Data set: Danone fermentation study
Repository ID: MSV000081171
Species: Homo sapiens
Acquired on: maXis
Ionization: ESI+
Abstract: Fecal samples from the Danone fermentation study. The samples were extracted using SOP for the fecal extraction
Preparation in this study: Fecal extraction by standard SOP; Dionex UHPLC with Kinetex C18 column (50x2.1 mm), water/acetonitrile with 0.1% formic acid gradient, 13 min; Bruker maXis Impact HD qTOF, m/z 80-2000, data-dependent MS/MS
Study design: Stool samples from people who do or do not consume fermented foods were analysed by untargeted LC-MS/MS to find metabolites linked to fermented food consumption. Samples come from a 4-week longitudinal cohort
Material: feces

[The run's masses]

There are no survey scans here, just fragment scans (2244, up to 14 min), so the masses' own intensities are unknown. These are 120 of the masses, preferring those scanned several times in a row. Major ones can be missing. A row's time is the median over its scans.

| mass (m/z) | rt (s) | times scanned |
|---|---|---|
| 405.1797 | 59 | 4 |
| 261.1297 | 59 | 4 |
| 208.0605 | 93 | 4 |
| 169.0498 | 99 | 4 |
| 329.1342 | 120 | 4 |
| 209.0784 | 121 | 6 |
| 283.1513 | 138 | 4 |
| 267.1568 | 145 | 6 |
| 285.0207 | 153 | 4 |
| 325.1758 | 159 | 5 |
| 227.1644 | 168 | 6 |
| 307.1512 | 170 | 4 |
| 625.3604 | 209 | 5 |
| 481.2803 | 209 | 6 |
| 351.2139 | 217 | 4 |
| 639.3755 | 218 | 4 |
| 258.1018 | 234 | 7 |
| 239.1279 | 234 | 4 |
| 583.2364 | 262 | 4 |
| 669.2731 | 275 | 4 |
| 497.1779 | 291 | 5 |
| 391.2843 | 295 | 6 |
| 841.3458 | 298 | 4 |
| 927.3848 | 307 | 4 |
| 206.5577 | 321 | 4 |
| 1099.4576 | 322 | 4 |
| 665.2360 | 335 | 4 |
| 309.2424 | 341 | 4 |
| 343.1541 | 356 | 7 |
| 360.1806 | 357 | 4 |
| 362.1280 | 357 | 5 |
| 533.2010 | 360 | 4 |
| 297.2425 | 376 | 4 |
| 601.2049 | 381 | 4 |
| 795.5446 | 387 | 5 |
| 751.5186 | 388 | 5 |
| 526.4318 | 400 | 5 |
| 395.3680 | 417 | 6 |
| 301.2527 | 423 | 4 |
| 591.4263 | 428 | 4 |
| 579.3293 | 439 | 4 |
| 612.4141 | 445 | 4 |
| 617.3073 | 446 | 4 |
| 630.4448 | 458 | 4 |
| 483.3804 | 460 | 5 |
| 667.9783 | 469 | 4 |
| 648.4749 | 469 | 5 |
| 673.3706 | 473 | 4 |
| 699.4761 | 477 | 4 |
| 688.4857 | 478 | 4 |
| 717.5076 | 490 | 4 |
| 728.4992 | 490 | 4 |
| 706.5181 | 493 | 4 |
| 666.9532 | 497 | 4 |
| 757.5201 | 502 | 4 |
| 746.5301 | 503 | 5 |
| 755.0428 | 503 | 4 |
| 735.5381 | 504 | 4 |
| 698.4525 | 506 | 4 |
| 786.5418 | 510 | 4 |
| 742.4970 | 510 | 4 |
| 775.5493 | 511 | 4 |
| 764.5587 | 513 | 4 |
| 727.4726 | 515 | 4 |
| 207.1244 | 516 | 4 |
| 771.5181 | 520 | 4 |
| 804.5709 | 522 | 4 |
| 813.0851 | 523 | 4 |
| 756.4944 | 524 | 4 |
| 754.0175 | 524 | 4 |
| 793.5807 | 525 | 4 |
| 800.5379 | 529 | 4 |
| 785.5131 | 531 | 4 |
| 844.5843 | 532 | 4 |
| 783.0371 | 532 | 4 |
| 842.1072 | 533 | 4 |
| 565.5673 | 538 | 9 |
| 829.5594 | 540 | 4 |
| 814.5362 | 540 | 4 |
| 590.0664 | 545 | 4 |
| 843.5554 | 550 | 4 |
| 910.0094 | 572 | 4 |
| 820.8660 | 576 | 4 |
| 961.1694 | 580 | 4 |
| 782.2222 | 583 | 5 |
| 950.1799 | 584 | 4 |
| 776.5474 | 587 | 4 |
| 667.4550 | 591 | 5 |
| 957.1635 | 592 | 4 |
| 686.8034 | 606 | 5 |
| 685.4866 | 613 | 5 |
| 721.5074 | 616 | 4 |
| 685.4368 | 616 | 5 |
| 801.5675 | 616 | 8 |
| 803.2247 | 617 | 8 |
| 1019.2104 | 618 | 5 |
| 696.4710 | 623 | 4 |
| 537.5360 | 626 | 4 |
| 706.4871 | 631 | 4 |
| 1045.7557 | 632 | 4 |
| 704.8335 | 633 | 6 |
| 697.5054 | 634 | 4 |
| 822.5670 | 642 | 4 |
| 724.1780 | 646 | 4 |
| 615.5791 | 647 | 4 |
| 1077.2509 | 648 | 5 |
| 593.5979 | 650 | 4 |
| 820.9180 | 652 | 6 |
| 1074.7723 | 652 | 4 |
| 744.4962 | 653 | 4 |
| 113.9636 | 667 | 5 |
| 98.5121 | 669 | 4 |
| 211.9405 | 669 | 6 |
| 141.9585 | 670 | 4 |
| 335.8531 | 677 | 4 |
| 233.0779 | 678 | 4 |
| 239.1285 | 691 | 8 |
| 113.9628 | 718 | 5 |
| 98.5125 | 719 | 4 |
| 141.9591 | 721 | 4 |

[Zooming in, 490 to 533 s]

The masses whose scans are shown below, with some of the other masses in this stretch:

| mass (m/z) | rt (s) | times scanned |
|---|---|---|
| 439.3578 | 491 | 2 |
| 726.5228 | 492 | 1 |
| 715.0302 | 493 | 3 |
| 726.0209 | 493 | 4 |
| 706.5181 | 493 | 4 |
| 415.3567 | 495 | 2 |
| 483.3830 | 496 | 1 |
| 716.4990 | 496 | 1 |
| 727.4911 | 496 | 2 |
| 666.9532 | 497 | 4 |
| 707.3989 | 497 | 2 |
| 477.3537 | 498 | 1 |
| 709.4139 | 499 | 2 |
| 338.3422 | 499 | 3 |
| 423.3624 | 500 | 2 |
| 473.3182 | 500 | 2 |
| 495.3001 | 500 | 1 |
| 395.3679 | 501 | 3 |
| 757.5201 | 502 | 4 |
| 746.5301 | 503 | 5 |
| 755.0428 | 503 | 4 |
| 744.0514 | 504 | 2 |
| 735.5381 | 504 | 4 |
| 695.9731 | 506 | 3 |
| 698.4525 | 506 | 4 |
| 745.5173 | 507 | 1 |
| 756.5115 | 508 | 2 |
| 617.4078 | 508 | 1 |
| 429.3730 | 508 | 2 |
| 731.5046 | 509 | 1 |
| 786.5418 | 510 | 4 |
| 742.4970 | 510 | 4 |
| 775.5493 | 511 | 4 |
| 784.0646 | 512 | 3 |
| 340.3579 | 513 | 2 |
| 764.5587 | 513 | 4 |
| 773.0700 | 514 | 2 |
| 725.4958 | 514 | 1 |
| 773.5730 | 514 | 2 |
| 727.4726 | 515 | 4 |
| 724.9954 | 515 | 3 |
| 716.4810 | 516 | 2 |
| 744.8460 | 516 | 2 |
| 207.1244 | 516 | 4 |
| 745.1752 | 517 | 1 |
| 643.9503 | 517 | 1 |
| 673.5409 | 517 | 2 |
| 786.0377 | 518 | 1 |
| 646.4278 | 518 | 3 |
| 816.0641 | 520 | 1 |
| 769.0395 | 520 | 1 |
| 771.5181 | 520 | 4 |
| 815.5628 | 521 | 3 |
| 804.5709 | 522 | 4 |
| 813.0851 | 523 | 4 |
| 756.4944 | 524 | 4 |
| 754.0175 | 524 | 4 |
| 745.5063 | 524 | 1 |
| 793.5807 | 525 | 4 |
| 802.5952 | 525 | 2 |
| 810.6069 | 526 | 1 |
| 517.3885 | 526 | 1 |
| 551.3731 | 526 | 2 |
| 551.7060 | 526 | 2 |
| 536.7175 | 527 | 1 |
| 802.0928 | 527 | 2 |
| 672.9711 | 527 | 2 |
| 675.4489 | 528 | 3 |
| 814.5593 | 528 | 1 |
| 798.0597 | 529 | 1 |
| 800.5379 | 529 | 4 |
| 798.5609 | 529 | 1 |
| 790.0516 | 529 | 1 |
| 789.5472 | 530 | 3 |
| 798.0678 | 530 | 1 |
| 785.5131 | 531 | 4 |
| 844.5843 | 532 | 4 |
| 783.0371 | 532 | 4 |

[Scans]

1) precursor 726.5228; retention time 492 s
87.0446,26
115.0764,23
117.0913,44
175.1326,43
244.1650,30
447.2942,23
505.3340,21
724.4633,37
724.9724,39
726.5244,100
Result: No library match. No confident formula. Fragments with one fitting formula: 117.0913 C6H13O2+, 87.0446 C4H7O2+.

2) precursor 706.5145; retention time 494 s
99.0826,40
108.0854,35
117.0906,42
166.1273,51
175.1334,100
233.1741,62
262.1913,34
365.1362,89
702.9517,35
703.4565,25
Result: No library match. No confident formula. Fragments with one fitting formula: 117.0906 C6H13O2+.

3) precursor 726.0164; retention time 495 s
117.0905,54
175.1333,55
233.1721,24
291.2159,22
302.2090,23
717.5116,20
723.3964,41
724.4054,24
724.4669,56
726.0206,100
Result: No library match. No confident formula. Fragments with one fitting formula: 117.0905 C6H13O2+.

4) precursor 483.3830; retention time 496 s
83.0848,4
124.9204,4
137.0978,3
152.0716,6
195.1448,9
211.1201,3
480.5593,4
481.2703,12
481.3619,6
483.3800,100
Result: Tentative composition C32H51O3+. A better scan would help confirm this.

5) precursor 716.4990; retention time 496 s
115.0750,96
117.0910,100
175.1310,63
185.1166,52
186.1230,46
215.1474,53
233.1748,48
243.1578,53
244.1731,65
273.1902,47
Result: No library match. No confident formula. Fragments with one fitting formula: 117.0910 C6H13O2+, 115.0750 C6H11O2+.

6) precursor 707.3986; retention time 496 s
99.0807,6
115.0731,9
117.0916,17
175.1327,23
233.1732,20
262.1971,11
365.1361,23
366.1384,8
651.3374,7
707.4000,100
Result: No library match. No confident formula. Fragments with one fitting formula: 99.0807 C6H11O+.

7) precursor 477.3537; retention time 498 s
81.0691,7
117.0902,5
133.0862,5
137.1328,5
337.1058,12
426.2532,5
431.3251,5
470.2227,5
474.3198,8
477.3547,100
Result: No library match. No confident formula. Fragments with one fitting formula: 137.1328 C10H17+, 133.0862 C6H13O3+. Possible markers: 133.0862 (polyethylene glycol unit).

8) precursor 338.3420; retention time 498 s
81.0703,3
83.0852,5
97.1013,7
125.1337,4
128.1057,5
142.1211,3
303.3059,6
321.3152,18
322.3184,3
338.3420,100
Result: Composition C22H44NO+; not identified further. A better scan would help confirm this.

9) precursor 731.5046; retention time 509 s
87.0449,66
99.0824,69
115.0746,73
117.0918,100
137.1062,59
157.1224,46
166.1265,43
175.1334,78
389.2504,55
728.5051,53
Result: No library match. No confident formula. Fragments with one fitting formula: 157.1224 C9H17O2+.

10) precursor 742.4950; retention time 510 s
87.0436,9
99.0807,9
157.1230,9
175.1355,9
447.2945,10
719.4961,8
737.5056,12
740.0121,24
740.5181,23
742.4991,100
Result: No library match. No confident formula. Fragments with one fitting formula: 99.0807 C6H11O+, 87.0436 C4H7O2+.

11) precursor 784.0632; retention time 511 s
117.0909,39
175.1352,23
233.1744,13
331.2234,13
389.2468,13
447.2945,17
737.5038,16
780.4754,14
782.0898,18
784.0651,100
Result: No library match. No confident formula. Fragments with one fitting formula: 117.0909 C6H13O2+.

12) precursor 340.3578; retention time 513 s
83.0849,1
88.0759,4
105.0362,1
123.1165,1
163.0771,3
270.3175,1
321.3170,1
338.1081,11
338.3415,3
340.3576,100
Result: Tentative composition C22H46NO+.

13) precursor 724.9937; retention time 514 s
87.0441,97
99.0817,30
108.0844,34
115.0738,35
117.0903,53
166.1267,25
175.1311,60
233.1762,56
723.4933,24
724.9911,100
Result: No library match. No confident formula. Fragments with one fitting formula: 87.0441 C4H7O2+.

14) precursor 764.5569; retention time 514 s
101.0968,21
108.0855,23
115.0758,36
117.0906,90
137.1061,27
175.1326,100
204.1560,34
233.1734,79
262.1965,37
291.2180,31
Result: Tentatively the lipid PC 36:4 (C44H80NO8P, [M+H-H2O]+). A better scan would help confirm this. (p = 0.67).
Peak assignments:
- 101.0968 = C6H13O+
- 115.0758 = C6H11O2+
- 117.0906 = C6H13O2+
- 175.1326 = C9H19O3+
- 233.1734 = C12H25O4+
- 291.2180 = C18H29NO2+•

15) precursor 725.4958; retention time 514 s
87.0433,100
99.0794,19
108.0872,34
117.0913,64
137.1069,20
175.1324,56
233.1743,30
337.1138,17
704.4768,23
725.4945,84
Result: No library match. No confident formula. Fragments with one fitting formula: 137.1069 C8H13N2+, 117.0913 C6H13O2+, 87.0433 C4H7O2+.

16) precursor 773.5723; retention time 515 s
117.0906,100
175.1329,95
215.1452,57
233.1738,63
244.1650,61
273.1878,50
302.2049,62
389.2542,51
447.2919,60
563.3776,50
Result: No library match. No confident formula. Fragments with one fitting formula: 117.0906 C6H13O2+.

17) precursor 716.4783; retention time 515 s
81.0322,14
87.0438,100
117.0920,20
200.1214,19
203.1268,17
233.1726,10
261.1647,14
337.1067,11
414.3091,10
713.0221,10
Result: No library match. No confident formula. Fragments with one fitting formula: 87.0438 C4H7O2+.

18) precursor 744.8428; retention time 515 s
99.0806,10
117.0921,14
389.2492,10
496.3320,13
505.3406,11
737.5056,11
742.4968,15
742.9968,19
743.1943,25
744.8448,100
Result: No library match. No confident formula. Fragments with one fitting formula: 99.0806 C6H11O+.

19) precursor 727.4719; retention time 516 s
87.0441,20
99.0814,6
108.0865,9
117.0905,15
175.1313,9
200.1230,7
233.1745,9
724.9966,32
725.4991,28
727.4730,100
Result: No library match. No confident formula. Fragments with one fitting formula: 87.0441 C4H7O2+.

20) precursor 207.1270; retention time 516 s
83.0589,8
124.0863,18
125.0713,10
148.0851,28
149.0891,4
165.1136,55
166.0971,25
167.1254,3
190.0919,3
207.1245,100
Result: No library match. No confident formula.

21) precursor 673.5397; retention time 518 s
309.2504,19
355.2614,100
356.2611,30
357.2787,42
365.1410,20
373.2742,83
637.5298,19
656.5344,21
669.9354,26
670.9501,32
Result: Composition C42H73O6+; not identified further. A better scan would help confirm this.

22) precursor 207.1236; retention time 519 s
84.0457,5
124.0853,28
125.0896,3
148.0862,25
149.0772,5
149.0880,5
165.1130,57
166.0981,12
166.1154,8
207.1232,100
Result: Ion C10H15N4O+, likely [M+H]+ of C10H14N4O; structure open. A better scan would help confirm this. (p = 0.84).
Peak assignments:
- 148.0862 = C8H10N3+ (loss of C2H5NO)
- 165.1130 = C8H13N4+ (loss of C2H2O)
- 166.0981 = C8H12N3O+ (loss of C2H3N)
- 207.1232 = precursor

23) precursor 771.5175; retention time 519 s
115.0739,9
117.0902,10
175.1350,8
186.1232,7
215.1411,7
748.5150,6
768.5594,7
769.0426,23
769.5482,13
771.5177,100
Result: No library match. No confident formula.

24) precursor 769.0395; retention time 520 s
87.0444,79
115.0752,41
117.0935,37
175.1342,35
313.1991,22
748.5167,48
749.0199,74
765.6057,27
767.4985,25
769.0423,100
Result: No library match. No confident formula. Fragments with one fitting formula: 115.0752 C6H11O2+, 87.0444 C4H7O2+.

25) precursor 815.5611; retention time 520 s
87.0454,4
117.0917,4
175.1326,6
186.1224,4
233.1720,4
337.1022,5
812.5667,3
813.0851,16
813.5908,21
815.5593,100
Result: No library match. No confident formula.

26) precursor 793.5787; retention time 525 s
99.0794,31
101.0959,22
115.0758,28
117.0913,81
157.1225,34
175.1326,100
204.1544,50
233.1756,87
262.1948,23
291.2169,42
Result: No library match. No confident formula. Fragments with one fitting formula: 157.1225 C9H17O2+, 117.0913 C6H13O2+, 115.0758 C6H11O2+, 101.0959 C6H13O+.

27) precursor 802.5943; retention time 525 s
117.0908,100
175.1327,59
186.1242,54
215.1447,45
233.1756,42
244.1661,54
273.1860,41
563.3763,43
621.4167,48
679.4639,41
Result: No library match. No confident formula. Fragments with one fitting formula: 117.0908 C6H13O2+.

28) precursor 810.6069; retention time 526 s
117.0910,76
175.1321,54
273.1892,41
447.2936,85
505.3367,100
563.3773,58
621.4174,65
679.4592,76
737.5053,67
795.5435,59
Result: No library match. No confident formula. Fragments with one fitting formula: 117.0910 C6H13O2+.

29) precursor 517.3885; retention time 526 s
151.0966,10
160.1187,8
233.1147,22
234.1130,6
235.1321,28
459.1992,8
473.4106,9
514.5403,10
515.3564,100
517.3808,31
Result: Tentative composition C30H54NaO5+. A better scan would help confirm this.

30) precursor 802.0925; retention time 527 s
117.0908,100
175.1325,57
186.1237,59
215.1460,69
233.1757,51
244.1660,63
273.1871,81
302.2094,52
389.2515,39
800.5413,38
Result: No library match. No confident formula. Fragments with one fitting formula: 117.0908 C6H13O2+.

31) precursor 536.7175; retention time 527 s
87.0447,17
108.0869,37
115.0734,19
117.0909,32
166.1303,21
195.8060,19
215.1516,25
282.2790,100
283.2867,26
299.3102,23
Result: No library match. No confident formula. Fragments with one fitting formula: 117.0909 C6H13O2+.

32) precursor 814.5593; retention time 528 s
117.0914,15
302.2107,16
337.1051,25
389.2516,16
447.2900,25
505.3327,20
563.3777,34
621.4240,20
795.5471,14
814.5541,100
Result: Tentative composition C42H82NNaO10P+. A better scan would help confirm this. (p = 0.85).
Peak assignments:
- 117.0914 = C6H13O2+
- 302.2107 = C19H28NO2+
- 447.2900 = C30H39O3+
- 621.4240 = C34H63NaO6P+
- 814.5541 = precursor

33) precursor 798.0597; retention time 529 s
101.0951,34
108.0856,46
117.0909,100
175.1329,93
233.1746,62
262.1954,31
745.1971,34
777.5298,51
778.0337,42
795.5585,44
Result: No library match. No confident formula. Fragments with one fitting formula: 117.0909 C6H13O2+.

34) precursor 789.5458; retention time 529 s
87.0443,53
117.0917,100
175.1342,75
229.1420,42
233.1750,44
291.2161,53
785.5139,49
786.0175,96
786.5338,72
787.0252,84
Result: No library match. No confident formula. Fragments with one fitting formula: 87.0443 C4H7O2+.

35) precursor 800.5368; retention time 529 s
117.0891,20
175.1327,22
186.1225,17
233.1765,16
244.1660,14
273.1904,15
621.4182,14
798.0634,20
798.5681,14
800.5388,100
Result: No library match. No confident formula.

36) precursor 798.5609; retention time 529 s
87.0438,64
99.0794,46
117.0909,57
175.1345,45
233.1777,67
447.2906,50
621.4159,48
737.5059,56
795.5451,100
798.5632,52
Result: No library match. No confident formula. Fragments with one fitting formula: 117.0909 C6H13O2+, 87.0438 C4H7O2+.

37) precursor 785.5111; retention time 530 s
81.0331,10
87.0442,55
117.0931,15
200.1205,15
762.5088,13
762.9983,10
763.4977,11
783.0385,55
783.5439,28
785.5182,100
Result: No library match. No confident formula. Fragments with one fitting formula: 87.0442 C4H7O2+, 81.0331 C5H5O+.

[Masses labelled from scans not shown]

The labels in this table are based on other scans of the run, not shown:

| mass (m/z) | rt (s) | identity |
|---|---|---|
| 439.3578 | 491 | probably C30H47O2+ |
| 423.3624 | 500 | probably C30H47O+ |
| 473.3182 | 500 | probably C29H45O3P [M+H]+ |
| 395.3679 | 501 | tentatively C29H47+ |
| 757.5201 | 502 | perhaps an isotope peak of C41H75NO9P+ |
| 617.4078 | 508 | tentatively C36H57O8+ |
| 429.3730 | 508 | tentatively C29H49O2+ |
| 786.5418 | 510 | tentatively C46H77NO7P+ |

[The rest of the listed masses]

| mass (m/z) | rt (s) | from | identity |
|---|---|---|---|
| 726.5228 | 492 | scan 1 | no label |
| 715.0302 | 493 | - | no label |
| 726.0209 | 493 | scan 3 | no label |
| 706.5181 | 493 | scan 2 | no label |
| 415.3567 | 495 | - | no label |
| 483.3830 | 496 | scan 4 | tentatively C32H51O3+ |
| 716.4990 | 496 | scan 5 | no label |
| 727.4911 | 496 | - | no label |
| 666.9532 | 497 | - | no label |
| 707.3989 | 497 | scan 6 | no label |
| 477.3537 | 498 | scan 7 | no label |
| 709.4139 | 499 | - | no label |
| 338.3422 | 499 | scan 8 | probably C22H44NO+ |
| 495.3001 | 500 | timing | probably [M+Na]+ of the molecule that gives 473.3182 (C29H45O3P) |
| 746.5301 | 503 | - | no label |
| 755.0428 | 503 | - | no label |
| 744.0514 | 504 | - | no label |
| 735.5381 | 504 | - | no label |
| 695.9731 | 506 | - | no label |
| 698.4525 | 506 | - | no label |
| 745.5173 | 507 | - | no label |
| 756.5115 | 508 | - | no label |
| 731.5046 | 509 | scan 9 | no label |
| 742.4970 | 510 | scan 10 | no label |
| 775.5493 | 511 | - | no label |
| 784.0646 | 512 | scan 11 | no label |
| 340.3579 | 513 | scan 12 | tentatively C22H46NO+ |
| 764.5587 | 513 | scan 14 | tentatively PC 36:4, C44H80NO8P [M+H-H2O]+ |
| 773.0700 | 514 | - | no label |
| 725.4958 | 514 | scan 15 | no label |
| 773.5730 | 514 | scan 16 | no label |
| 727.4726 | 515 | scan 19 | no label |
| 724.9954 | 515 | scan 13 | no label |
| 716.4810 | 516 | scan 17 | no label |
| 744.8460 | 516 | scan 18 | no label |
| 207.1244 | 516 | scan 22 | probably C10H14N4O [M+H]+ |
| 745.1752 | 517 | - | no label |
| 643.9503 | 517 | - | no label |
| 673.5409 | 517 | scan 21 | probably C42H73O6+ |
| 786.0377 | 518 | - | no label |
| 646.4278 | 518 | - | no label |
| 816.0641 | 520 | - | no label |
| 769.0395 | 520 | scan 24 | no label |
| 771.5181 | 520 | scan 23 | no label |
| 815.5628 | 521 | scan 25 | no label |
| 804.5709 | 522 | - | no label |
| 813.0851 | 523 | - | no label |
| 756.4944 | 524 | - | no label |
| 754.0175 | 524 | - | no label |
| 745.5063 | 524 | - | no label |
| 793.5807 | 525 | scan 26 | no label |
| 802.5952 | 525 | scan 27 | no label |
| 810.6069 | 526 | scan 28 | no label |
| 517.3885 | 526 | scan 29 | tentatively C30H54NaO5+ |
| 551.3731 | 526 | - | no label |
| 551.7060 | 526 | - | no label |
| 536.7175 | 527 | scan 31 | no label |
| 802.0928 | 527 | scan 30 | no label |
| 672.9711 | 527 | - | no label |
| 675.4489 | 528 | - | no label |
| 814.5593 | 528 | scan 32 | tentatively C42H82NNaO10P+ |
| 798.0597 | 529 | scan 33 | no label |
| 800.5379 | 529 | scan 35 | no label |
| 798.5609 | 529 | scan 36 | no label |
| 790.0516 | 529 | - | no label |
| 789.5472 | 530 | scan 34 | no label |
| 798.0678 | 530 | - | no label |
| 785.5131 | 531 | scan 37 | no label |
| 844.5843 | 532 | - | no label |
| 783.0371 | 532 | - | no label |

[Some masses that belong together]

- At 500 s, 2 masses probably come from one molecule, C29H45O3P: 473.3182 [M+H]+ and 495.3001 [M+Na]+.